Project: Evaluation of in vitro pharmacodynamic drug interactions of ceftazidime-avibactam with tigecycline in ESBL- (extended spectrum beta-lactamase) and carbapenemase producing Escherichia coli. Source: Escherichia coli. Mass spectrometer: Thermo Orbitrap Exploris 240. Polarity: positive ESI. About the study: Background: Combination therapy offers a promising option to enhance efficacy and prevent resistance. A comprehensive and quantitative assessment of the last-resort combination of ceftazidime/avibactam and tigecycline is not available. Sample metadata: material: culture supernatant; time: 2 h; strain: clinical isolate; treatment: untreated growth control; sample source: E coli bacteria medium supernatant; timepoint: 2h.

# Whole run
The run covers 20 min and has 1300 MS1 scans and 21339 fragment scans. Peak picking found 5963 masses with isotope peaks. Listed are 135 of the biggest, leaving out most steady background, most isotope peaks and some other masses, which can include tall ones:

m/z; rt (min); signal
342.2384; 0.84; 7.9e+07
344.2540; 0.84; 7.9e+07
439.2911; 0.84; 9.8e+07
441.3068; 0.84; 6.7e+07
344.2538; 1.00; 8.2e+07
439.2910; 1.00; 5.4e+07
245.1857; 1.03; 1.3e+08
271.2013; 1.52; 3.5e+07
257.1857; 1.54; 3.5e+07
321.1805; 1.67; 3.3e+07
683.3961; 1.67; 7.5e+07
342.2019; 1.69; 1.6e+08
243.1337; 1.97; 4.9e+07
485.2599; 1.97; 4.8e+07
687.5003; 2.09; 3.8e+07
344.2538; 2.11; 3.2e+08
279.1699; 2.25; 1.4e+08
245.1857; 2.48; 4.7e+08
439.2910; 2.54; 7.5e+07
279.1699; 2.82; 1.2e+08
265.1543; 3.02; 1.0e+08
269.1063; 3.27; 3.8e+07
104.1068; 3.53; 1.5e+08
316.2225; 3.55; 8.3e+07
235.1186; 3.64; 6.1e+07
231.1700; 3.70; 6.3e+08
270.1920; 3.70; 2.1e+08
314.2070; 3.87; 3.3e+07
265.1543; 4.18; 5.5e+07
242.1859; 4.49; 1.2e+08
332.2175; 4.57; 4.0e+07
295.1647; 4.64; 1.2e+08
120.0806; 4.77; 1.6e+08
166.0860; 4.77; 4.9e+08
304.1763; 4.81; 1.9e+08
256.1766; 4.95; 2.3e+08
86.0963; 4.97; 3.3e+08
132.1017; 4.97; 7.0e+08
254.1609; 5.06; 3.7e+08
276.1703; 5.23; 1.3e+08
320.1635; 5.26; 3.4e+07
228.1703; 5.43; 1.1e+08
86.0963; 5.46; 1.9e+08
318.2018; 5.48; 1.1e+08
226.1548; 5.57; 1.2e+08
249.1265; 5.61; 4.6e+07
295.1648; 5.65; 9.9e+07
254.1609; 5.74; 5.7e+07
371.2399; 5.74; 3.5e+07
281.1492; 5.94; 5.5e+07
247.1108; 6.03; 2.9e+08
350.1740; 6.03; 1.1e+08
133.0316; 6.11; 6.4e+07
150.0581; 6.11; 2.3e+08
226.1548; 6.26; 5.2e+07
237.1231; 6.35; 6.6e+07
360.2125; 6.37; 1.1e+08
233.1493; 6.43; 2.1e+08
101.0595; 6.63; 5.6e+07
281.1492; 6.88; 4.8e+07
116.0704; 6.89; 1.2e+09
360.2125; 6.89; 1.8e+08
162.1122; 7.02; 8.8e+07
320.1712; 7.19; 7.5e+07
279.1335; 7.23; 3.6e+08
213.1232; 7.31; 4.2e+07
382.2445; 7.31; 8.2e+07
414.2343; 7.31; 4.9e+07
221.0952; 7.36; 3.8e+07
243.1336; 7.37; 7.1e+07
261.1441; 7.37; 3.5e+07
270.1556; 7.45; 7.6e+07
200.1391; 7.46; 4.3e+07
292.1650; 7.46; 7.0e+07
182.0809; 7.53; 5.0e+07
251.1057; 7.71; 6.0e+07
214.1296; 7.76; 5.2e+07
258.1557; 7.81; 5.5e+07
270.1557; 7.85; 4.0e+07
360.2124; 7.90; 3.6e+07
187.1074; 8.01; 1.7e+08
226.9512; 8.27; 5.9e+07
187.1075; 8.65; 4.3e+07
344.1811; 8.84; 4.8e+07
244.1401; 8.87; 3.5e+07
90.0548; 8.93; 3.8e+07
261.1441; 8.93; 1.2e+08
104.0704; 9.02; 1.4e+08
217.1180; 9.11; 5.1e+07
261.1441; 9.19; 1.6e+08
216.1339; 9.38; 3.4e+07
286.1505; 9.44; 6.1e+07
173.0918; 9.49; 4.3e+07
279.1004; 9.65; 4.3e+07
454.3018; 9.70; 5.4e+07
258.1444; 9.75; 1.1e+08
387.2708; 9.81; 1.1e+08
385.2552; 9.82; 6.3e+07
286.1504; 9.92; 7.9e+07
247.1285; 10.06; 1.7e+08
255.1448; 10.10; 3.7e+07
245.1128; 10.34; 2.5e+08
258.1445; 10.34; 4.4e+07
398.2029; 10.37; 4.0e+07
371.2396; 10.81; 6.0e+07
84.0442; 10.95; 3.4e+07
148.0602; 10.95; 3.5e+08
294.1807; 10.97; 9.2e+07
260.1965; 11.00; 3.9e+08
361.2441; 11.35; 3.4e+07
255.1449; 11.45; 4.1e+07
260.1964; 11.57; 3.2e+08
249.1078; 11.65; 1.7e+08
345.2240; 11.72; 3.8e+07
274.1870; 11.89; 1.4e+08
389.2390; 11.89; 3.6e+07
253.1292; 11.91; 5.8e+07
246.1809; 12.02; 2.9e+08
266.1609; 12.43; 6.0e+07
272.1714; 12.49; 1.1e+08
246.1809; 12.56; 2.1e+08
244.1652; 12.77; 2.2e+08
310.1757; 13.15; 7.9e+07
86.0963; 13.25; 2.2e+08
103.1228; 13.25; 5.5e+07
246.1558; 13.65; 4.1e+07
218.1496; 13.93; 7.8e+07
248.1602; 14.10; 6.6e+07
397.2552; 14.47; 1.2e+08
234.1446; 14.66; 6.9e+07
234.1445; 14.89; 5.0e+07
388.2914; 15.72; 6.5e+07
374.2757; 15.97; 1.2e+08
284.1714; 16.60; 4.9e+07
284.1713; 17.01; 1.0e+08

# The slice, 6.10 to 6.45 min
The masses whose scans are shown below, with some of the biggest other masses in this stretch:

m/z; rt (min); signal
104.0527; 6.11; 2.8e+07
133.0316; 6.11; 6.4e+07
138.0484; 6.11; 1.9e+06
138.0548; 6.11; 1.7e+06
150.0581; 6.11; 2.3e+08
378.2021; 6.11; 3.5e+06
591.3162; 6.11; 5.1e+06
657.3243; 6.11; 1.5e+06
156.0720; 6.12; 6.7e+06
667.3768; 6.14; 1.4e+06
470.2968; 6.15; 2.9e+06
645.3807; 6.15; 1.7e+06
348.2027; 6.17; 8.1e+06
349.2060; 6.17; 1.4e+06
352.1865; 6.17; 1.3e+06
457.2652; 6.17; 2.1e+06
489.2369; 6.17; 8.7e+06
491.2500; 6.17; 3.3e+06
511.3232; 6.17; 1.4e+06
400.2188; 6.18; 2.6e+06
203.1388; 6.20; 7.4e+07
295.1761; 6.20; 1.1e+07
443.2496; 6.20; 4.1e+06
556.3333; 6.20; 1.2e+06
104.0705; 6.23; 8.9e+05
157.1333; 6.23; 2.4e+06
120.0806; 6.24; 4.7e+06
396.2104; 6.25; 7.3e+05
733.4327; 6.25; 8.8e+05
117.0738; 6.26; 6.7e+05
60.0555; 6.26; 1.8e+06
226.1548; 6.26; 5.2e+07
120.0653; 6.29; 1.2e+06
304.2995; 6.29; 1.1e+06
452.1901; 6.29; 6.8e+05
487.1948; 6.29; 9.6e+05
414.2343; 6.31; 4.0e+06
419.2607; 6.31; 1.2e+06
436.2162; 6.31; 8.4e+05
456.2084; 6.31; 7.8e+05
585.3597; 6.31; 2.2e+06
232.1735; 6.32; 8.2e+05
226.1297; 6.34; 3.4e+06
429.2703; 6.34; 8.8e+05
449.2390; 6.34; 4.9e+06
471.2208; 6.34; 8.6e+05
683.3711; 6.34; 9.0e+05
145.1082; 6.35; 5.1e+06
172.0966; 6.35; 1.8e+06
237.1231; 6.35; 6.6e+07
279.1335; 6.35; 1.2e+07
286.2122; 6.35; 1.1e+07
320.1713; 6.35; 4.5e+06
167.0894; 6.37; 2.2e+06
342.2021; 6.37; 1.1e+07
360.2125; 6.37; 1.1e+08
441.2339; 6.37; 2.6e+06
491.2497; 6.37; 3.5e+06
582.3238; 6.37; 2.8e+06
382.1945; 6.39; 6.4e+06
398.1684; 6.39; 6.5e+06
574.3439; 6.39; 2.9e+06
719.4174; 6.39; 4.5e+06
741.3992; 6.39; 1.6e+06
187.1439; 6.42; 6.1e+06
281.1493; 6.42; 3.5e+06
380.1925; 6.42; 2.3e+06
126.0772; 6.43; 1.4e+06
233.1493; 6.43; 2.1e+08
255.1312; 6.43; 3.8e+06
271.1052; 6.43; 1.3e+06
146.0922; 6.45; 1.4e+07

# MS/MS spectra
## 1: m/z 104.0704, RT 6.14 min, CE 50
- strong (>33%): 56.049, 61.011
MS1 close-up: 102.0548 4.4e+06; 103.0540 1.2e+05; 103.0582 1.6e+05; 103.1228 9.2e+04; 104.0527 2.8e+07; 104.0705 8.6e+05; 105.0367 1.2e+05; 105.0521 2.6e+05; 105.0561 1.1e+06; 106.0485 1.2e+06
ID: Likely formula C4H9NO2 ([M+H]+, ion C4H10NO2+). Much of the strong signal is not assigned to this ion. The spectrum may be mixed.

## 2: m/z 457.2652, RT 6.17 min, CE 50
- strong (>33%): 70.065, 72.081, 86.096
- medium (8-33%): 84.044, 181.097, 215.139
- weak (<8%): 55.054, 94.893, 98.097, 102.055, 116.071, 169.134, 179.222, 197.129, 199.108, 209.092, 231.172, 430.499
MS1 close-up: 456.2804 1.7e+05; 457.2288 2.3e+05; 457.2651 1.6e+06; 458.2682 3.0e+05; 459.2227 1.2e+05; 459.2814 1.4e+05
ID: Likely formula C21H36N4O7 ([M+H]+, ion C21H37N4O7+).
Annotated peaks:
- 55.054 C4H7+
- 70.065 C4H8N+
- 72.081 C4H10N+
- 84.044 C4H6NO+
- 86.096 C5H12N+
- 98.097 C6H12N+
- 102.055 C4H8NO2+
- 116.071 C5H10NO2+
- 169.134 C9H17N2O+
- 181.097 C9H13N2O2+
- 197.129 C10H17N2O2+
- 199.108 C9H15N2O3+
- 209.092 C10H13N2O3+
- 215.139 C10H19N2O3+

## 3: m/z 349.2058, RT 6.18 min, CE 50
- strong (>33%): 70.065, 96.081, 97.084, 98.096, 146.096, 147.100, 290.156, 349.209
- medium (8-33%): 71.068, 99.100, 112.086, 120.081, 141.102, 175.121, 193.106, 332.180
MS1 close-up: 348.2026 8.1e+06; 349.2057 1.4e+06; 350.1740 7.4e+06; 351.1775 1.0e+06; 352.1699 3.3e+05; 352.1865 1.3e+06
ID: The ion is C17H26N5O3+. The selected precursor is its M+1 isotope peak.

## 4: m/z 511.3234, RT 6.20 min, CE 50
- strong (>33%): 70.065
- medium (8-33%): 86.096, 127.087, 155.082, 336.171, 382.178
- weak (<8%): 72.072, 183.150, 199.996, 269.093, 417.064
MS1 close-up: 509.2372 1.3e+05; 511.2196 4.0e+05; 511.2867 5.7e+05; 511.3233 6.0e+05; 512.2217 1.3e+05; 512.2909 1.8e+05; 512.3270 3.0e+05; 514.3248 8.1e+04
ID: Tentative composition C24H43N6O6+. Another ion of the same compound would help confirm this. The spectrum may be mixed.
Annotated peaks:
- 70.065 C4H8N+
- 86.096 C5H12N+
- 127.087 C6H11N2O+
- 155.082 C7H11N2O2+
- 183.150 C10H19N2O+
- 269.093 C15H13N2O3+

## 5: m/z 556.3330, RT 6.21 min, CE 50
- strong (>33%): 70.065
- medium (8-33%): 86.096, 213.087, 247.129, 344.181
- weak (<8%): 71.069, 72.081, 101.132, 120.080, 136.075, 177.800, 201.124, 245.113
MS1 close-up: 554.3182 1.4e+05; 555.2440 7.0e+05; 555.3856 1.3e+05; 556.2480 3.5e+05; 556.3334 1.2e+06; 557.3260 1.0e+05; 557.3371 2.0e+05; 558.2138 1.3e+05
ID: Likely formula C26H45N5O8 ([M+H]+, ion C26H46N5O8+).
Annotated peaks:
- 70.065 C4H8N+
- 72.081 C4H10N+
- 86.096 C5H12N+
- 120.080 C8H10N+
- 136.075 C8H10NO+
- 201.124 C9H17N2O3+
- 213.087 C9H13N2O4+
- 247.129 C10H19N2O5+
- 344.181 C15H26N3O6+

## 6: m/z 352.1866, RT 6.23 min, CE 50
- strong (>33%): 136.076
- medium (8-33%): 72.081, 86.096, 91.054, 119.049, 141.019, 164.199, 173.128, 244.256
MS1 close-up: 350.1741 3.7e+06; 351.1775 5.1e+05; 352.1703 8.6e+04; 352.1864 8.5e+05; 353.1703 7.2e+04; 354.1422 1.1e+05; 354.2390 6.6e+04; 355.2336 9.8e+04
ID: [M+H]+ of C17H25N3O5; a weak lead is Tyr-Leu-Gly, CC(C)CC(NC(=O)C(N)Cc1ccc(O)cc1)C(=O)NCC(=O)O or something close to it.
Annotated peaks:
- 72.081 C4H10N+
- 86.096 C5H12N+
- 91.054 C7H7+
- 119.049 C8H7O+
- 136.076 C8H10NO+
- 141.019 C6H5O4+
- 173.128 C8H17N2O2+
Possible structures for C17H25N3O5 [M+H]+ (probability):
- Tyr-Leu-Gly, CC(C)CC(NC(=O)C(N)Cc1ccc(O)cc1)C(=O)NCC(=O)O (17%)
- Tyr-Ile-Gly, CCC(C)C(NC(=O)C(N)Cc1ccc(O)cc1)C(=O)NCC(=O)O (5%)
- not listed (78%)

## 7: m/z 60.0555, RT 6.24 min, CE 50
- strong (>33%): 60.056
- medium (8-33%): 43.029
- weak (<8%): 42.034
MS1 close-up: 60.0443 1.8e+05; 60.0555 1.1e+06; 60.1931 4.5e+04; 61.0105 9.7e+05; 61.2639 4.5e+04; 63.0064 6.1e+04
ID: The ion is CH6N3+. Class: Organonitrogen compounds. Possibly formed in the source.

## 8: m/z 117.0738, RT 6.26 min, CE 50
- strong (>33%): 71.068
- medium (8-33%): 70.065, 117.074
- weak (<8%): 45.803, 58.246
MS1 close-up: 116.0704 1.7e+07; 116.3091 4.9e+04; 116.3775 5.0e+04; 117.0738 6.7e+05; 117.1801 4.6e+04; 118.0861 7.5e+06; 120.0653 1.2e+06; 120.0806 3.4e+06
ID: The ion is C5H10NO2+. The selected precursor is its M+1 isotope peak.

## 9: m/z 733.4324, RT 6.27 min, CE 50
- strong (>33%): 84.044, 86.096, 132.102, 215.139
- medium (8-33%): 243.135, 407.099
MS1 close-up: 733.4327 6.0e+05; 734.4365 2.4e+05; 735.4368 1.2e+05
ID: Low-mass fragments fit 132.102 C6H14NO2+, 86.096 C5H12N+, 84.044 C4H6NO+.

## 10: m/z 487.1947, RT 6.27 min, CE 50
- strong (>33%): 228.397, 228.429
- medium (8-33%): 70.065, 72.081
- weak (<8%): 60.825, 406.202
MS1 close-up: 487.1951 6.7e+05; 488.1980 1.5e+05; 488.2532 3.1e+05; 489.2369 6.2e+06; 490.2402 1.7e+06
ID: The ion is C22H32KN4O6+. Another ion of the same compound would help confirm this. Much of the strong signal is not assigned to this ion.

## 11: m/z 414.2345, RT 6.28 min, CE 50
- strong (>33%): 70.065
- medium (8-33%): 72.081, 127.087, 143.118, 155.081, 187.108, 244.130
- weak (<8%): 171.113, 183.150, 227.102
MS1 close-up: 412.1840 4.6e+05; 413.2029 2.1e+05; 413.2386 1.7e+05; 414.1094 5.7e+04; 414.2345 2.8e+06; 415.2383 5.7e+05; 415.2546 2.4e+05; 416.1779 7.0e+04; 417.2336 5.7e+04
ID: [M+H]+ of C18H31N5O6; a weak lead is CC(N)C(=O)NC(C(=O)NCC(=O)N1CCCC1C(=O)NC(C)C(=O)O)C(C)C or something close to it. Class: Polypeptides.
Annotated peaks:
- 70.065 C4H8N+
- 72.081 C4H10N+
- 127.087 C6H11N2O+
- 143.118 C7H15N2O+
- 155.081 C7H11N2O2+
- 183.150 C10H19N2O+
- 187.108 C8H15N2O3+
- 244.130 C10H18N3O4+
Possible structures for C18H31N5O6 [M+H]+ (probability):
- CC(N)C(=O)NC(C(=O)NCC(=O)N1CCCC1C(=O)NC(C)C(=O)O)C(C)C (39%)
- CC(NC(=O)C1CCCN1C(=O)CNC(=O)C(C)NC(=O)C(N)C(C)C)C(=O)O (in silico) (3%)
- not listed (58%)

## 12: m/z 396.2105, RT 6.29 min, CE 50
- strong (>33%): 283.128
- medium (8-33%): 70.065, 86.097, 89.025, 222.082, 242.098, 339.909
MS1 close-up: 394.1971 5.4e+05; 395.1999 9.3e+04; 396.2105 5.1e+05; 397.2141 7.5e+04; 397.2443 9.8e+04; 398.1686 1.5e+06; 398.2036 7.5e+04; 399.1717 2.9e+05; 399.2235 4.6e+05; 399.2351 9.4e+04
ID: Tentative composition C17H31N3NaO6+. A better scan would help confirm this.
Annotated peaks:
- 70.065 C4H8N+
- 86.097 C5H12N+
- 283.128 C13H19N2O5+

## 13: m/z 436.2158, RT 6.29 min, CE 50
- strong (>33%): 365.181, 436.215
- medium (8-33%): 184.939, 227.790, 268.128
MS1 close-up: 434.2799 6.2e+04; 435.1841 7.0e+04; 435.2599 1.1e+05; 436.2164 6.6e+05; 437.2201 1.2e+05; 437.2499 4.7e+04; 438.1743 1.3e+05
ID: Appears at about the same time as scan 11, and together they fit one molecule, C18H31N5O6, as [M+H]+ there and [M+Na]+ here. The ion is then C18H31N5NaO6+.
Annotated peaks:
- 268.128 C12H18N3O4+
- 436.215 C18H31N5NaO6+ (precursor)
Possible structures for C18H31N5O6 [M+Na]+ (probability):
- CC(N)C(=O)NC(C(=O)NCC(=O)N1CCCC1C(=O)NC(C)C(=O)O)C(C)C (39%)
- not listed (61%)

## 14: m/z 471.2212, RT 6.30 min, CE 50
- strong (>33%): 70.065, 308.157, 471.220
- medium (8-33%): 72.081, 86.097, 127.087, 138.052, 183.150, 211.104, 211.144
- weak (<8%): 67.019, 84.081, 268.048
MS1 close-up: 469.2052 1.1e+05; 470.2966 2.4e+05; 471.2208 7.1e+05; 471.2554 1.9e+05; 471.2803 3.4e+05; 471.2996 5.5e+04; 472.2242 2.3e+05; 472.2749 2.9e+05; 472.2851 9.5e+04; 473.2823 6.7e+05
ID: Elutes with scan 10, and the two masses fit one molecule, C22H32N4O6, as [M+K]+ there and [M+Na]+ here. That would make the ion C22H32N4NaO6+.
Annotated peaks:
- 67.019 C4H3O+
- 70.065 C4H8N+
- 72.081 C4H10N+
- 84.081 C5H10N+
- 86.097 C5H12N+
- 127.087 C6H11N2O+
- 138.052 C5H9NNaO2+
- 183.150 C10H19N2O+
- 211.144 C11H19N2O2+
- 308.157 C13H23N3NaO4+
- 471.220 C22H32N4NaO6+ (precursor)

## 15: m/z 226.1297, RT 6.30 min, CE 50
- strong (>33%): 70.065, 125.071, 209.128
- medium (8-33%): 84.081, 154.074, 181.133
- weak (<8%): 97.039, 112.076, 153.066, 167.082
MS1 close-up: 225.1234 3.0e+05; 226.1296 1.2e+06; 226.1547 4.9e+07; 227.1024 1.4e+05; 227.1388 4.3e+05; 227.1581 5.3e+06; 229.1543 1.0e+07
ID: Low-mass fragments fit 167.082 C8H11N2O2+, 153.066 C7H9N2O2+, 125.071 C6H9N2O+, 84.081 C5H10N+, 70.065 C4H8N+. The spectrum may be mixed.

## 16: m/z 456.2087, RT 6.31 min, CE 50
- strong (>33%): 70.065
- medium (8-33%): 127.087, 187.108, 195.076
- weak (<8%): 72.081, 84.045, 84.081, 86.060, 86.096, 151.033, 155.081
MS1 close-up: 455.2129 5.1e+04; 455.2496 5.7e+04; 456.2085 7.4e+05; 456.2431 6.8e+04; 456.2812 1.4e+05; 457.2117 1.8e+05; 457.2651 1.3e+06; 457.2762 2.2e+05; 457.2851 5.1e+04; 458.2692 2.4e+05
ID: Tentative composition C19H30N5O8+.
Annotated peaks:
- 70.065 C4H8N+
- 72.081 C4H10N+
- 84.081 C5H10N+
- 86.060 C4H8NO+
- 86.096 C5H12N+
- 127.087 C6H11N2O+
- 155.081 C7H11N2O2+
- 187.108 C8H15N2O3+
- 195.076 C9H11N2O3+

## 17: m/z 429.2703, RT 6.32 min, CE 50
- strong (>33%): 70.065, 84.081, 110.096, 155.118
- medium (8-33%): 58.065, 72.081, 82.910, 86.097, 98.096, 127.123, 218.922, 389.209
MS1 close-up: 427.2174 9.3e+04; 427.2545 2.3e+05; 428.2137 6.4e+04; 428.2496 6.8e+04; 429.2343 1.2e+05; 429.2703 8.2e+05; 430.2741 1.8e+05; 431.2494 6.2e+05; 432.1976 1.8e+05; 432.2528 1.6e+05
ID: [2M+H]+ of C10H18N2O3; a weak lead is H-Pro-Val-OH, CC(C)C(NC(=O)C1CCCN1)C(=O)O or something close to it. Class: Carboxylic acids and derivatives. Another ion of the same compound would help confirm this.
Annotated peaks:
- 58.065 C3H8N+
- 70.065 C4H8N+
- 72.081 C4H10N+
- 84.081 C5H10N+
- 86.097 C5H12N+
- 98.096 C6H12N+
- 110.096 C7H12N+
- 127.123 C7H15N2+
- 155.118 C8H15N2O+

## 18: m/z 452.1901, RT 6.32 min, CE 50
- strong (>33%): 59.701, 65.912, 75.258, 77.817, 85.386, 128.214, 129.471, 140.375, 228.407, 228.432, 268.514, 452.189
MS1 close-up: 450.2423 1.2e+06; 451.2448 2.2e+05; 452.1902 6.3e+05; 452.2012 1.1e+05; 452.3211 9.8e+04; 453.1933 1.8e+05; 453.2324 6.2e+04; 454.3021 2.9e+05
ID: Appears at about the same time as scan 11, and together they fit one molecule, C18H31N5O6, as [M+H]+ there and [M+K]+ here. The ion is then C18H31KN5O6+.

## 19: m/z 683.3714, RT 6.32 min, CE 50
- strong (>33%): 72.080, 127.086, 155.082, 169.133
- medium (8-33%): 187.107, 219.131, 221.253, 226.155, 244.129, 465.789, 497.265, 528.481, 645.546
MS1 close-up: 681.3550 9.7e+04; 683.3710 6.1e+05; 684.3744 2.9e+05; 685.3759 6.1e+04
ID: Low-mass fragments fit 169.133 C9H17N2O+, 127.086 C6H11N2O+, 72.080 C4H10N+.

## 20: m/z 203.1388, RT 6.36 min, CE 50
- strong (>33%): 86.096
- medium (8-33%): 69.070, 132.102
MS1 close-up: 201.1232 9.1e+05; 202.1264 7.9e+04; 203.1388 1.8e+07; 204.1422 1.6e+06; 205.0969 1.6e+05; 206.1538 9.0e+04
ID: Likely formula C9H18N2O3 ([M+H]+, ion C9H19N2O3+). Class: Carboxylic acids and derivatives.
Annotated peaks:
- 69.070 C5H9+
- 86.096 C5H12N+
- 132.102 C6H14NO2+ (C3H5NO lost)
Possible structures for C9H18N2O3 [M+H]+ (probability):
- Ala-Ile, CCC(C)C(NC(=O)C(C)N)C(=O)O (24%)
- Ala-Leu, CC(C)CC(NC(=O)C(C)N)C(=O)O (4%)
- not listed (72%)

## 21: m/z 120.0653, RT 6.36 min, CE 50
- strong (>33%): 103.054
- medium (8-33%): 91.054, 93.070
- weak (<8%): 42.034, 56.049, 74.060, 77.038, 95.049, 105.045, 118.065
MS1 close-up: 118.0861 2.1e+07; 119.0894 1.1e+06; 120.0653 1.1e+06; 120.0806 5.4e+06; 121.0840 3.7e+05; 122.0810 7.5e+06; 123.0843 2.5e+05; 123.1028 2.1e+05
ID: The ion is C4H10NO3+. The spectrum may be mixed.

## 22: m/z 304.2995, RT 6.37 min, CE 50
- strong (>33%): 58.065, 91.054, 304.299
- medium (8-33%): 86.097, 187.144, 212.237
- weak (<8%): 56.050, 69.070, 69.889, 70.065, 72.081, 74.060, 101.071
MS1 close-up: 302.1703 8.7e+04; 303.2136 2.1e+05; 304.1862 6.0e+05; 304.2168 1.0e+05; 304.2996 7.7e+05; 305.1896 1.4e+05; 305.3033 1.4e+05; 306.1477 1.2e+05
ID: The ion is C21H38N+. Class: Benzene and substituted derivatives.
Annotated peaks:
- 58.065 C3H8N+
- 70.065 C4H8N+
- 72.081 C4H10N+
- 86.097 C5H12N+
- 91.054 C7H7+
- 212.237 C14H30N+ (C7H8 lost)
- 304.299 C21H38N+ (precursor)

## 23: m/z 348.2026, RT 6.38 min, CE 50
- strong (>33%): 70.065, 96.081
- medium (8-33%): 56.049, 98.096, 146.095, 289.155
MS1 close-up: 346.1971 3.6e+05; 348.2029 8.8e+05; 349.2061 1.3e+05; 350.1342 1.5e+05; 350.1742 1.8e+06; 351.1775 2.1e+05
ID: The ion is C17H26N5O3+. Class: Carboxylic acids and derivatives.
Annotated peaks:
- 56.049 C3H6N+
- 70.065 C4H8N+
- 96.081 C6H10N+
- 98.096 C6H12N+
- 289.155 C16H21N2O3+ (CH5N3 lost)

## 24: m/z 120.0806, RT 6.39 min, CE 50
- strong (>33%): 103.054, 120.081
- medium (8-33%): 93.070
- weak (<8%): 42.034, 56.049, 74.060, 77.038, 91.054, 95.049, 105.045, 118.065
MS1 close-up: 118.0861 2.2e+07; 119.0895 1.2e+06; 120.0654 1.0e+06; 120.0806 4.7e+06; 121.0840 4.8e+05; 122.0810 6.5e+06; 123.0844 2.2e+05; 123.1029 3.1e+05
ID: The ion is C8H10N+. Possibly formed in the source.
Annotated peaks:
- 56.049 C3H6N+ (C5H4 lost)
- 77.038 C6H5+ (C2H5N lost)
- 91.054 C7H7+ (CH3N lost)
- 93.070 C7H9+ (HCN lost)
- 103.054 C8H7+ (NH3 lost)
- 120.081 C8H10N+ (precursor)

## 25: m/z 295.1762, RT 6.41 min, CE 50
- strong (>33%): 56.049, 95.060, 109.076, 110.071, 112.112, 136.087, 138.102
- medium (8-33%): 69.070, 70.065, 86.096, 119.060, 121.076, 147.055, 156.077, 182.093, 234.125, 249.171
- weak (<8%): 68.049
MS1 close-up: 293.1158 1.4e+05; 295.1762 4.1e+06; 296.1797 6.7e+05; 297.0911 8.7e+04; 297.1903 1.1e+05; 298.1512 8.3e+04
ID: Likely formula C14H22N4O3 ([M+H]+, ion C14H23N4O3+). Class: Carboxylic acids and derivatives.
Annotated peaks:
- 56.049 C3H6N+
- 68.049 C4H6N+
- 69.070 C5H9+
- 70.065 C4H8N+
- 86.096 C5H12N+
- 95.060 C5H7N2+
- 109.076 C6H9N2+
- 110.071 C5H8N3+
- 112.112 C7H14N+
- 119.060 C7H7N2+
- 121.076 C7H9N2+
- 136.087 C7H10N3+
- 138.102 C7H12N3+
- 147.055 C8H7N2O+
- 156.077 C6H10N3O2+
- 182.093 C8H12N3O2+
- 249.171 C13H21N4O+ (CH2O2 lost)

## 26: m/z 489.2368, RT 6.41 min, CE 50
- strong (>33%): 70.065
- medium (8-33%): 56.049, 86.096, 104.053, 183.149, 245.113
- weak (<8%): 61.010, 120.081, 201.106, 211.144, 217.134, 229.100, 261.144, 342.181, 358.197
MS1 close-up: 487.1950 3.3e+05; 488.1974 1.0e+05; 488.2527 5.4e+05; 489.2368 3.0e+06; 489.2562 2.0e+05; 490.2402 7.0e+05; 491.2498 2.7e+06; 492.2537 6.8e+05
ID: Likely formula C21H36N4O7S ([M+H]+, ion C21H37N4O7S+). Class: Polypeptides.
Annotated peaks:
- 56.049 C3H6N+
- 61.010 C2H5S+
- 70.065 C4H8N+
- 86.096 C5H12N+
- 104.053 C4H10NS+
- 120.081 C8H10N+
- 183.149 C10H19N2O+
- 211.144 C11H19N2O2+
- 245.113 C10H17N2O5+
Possible structures for C21H36N4O7S [M+H]+ (probability):
- CCC(C)C(NC(=O)C1CCCN1C(=O)C(N)CCSC)C(=O)NC(CCC(=O)O)C(=O)O (in silico) (15%)
- not listed (85%)

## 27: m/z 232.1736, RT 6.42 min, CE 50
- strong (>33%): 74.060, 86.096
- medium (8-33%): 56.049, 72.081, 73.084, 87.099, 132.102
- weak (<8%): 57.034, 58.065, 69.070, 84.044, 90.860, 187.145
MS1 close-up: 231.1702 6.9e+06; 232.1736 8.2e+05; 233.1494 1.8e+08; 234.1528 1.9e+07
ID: [M+H]+ of C11H22N2O3; a weak lead is H-Ile-Val-OH, CCC(C)C(N)C(=O)NC(C(=O)O)C(C)C or something close to it. Class: Carboxylic acids and derivatives. The selected precursor is its M+1 isotope peak.

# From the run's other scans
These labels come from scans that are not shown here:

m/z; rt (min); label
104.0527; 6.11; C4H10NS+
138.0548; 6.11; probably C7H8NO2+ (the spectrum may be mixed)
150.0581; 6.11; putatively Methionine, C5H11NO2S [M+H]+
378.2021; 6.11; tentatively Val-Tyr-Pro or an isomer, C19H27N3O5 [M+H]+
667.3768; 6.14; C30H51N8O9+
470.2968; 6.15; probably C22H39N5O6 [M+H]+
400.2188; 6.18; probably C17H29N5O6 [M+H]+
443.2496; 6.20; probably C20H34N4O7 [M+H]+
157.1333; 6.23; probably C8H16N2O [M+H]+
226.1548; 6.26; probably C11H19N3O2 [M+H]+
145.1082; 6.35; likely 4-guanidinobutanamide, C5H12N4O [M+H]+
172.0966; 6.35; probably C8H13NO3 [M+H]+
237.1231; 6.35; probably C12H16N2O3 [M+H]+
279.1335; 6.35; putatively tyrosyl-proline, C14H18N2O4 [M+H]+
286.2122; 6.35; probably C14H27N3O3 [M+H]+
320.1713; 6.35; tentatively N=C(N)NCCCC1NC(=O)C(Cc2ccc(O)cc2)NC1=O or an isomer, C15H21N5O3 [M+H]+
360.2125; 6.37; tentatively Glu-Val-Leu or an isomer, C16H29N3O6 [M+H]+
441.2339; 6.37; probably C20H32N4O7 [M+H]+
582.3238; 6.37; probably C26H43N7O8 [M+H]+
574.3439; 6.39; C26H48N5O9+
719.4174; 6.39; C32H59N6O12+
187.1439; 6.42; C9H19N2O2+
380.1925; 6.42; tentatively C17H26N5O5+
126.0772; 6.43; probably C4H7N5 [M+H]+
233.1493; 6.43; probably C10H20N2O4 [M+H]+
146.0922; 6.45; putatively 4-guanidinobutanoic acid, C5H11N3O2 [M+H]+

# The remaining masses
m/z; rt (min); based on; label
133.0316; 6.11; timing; probably [M+H-NH3]+ of the molecule that gives 150.0581 (putatively Methionine)
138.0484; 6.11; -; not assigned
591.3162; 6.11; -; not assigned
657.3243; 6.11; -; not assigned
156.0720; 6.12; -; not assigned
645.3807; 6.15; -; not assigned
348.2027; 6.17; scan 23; C17H26N5O3+
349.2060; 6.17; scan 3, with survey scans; probably an isotope peak of 348.2027
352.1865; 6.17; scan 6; tentatively Tyr-Leu-Gly or an isomer, C17H25N3O5 [M+H]+
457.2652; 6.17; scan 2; probably C21H36N4O7 [M+H]+
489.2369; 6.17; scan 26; probably C21H36N4O7S [M+H]+
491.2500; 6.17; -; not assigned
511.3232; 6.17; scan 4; tentatively C24H43N6O6+ (the spectrum may be mixed)
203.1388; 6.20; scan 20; probably C9H18N2O3 [M+H]+
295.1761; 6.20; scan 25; probably C14H22N4O3 [M+H]+
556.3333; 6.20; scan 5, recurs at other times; probably C26H45N5O8 [M+H]+ (perhaps background, or a peak's tail)
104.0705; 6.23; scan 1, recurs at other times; probably C4H9NO2 [M+H]+ (the spectrum may be mixed) (perhaps background, or a peak's tail)
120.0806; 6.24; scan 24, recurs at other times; C8H10N+ (perhaps background, or a peak's tail)
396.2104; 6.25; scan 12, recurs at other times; tentatively C17H31N3NaO6+ (perhaps background, or a peak's tail)
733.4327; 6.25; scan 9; not assigned
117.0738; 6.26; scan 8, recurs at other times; perhaps an isotope peak of C5H10NO2+ (perhaps background, or a peak's tail)
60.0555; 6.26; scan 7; CH6N3+
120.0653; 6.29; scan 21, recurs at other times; probably C4H10NO3+ (the spectrum may be mixed) (perhaps background, or a peak's tail)
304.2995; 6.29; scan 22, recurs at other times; C21H38N+ (perhaps background, or a peak's tail)
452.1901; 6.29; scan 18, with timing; probably [M+K]+ of the molecule that gives 414.2343 (C18H31N5O6)
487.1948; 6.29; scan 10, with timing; probably [M+K]+ of the molecule that gives 471.2208 (C22H32N4O6)
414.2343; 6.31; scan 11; tentatively CC(N)C(=O)NC(C(=O)NCC(=O)N1CCCC1C(=O)NC(C)C(=O)O)C(C)C or an isomer, C18H31N5O6 [M+H]+
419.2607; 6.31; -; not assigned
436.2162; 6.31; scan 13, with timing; probably [M+Na]+ of the molecule that gives 414.2343 (C18H31N5O6)
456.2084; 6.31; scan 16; tentatively C19H30N5O8+
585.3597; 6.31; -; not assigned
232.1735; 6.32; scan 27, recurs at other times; perhaps an isotope peak of C11H23N2O3+ (perhaps background, or a peak's tail)
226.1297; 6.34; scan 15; not assigned
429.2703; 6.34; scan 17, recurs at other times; tentatively H-Pro-Val-OH or an isomer, C10H18N2O3 [2M+H]+ (perhaps background, or a peak's tail)
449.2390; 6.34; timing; probably [M+H]+ of the molecule that gives 471.2208 (C22H32N4O6)
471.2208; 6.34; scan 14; probably C22H32N4O6 [M+Na]+
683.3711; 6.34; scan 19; not assigned
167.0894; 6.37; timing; probably [M+Na]+ of the molecule that gives 145.1082 (likely 4-guanidinobutanamide)
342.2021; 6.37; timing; probably [M+H-H2O]+ of the molecule that gives 360.2125 (tentatively Glu-Val-Leu or an isomer)
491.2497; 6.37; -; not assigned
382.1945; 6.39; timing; probably [M+Na]+ of the molecule that gives 360.2125 (tentatively Glu-Val-Leu or an isomer)
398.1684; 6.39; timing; probably [M+K]+ of the molecule that gives 360.2125 (tentatively Glu-Val-Leu or an isomer)
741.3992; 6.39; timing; probably [2M+Na]+ of the molecule that gives 360.2125 (tentatively Glu-Val-Leu or an isomer)
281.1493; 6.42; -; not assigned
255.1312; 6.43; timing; probably [M+Na]+ of the molecule that gives 233.1493 (C10H20N2O4)
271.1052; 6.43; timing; probably [M+K]+ of the molecule that gives 233.1493 (C10H20N2O4)

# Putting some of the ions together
- At 6.11 min, 2 masses probably come from one molecule, putatively Methionine (C5H11NO2S): 150.0581 [M+H]+ and 133.0316 [M+H-NH3]+.
- At 6.31 min, 3 masses probably come from one molecule, tentatively CC(N)C(=O)NC(C(=O)NCC(=O)N1CCCC1C(=O)NC(C)C(=O)O)C(C)C or an isomer (C18H31N5O6): 414.2343 [M+H]+, 436.2162 [M+Na]+ and 452.1901 [M+K]+.
- At 6.34 min, 3 masses probably come from one molecule, C22H32N4O6: 471.2208 [M+Na]+, 449.2390 [M+H]+ and 487.1948 [M+K]+.
- At 6.35 min, 2 masses probably come from one molecule, likely 4-guanidinobutanamide (C5H12N4O): 145.1082 [M+H]+ and 167.0894 [M+Na]+.
- At 6.37 min, 5 masses probably come from one molecule, tentatively Glu-Val-Leu or an isomer (C16H29N3O6): 360.2125 [M+H]+, 382.1945 [M+Na]+, 398.1684 [M+K]+, 342.2021 [M+H-H2O]+ and 741.3992 [2M+Na]+.
- At 6.43 min, 3 masses probably come from one molecule, C10H20N2O4: 233.1493 [M+H]+, 255.1312 [M+Na]+ and 271.1052 [M+K]+.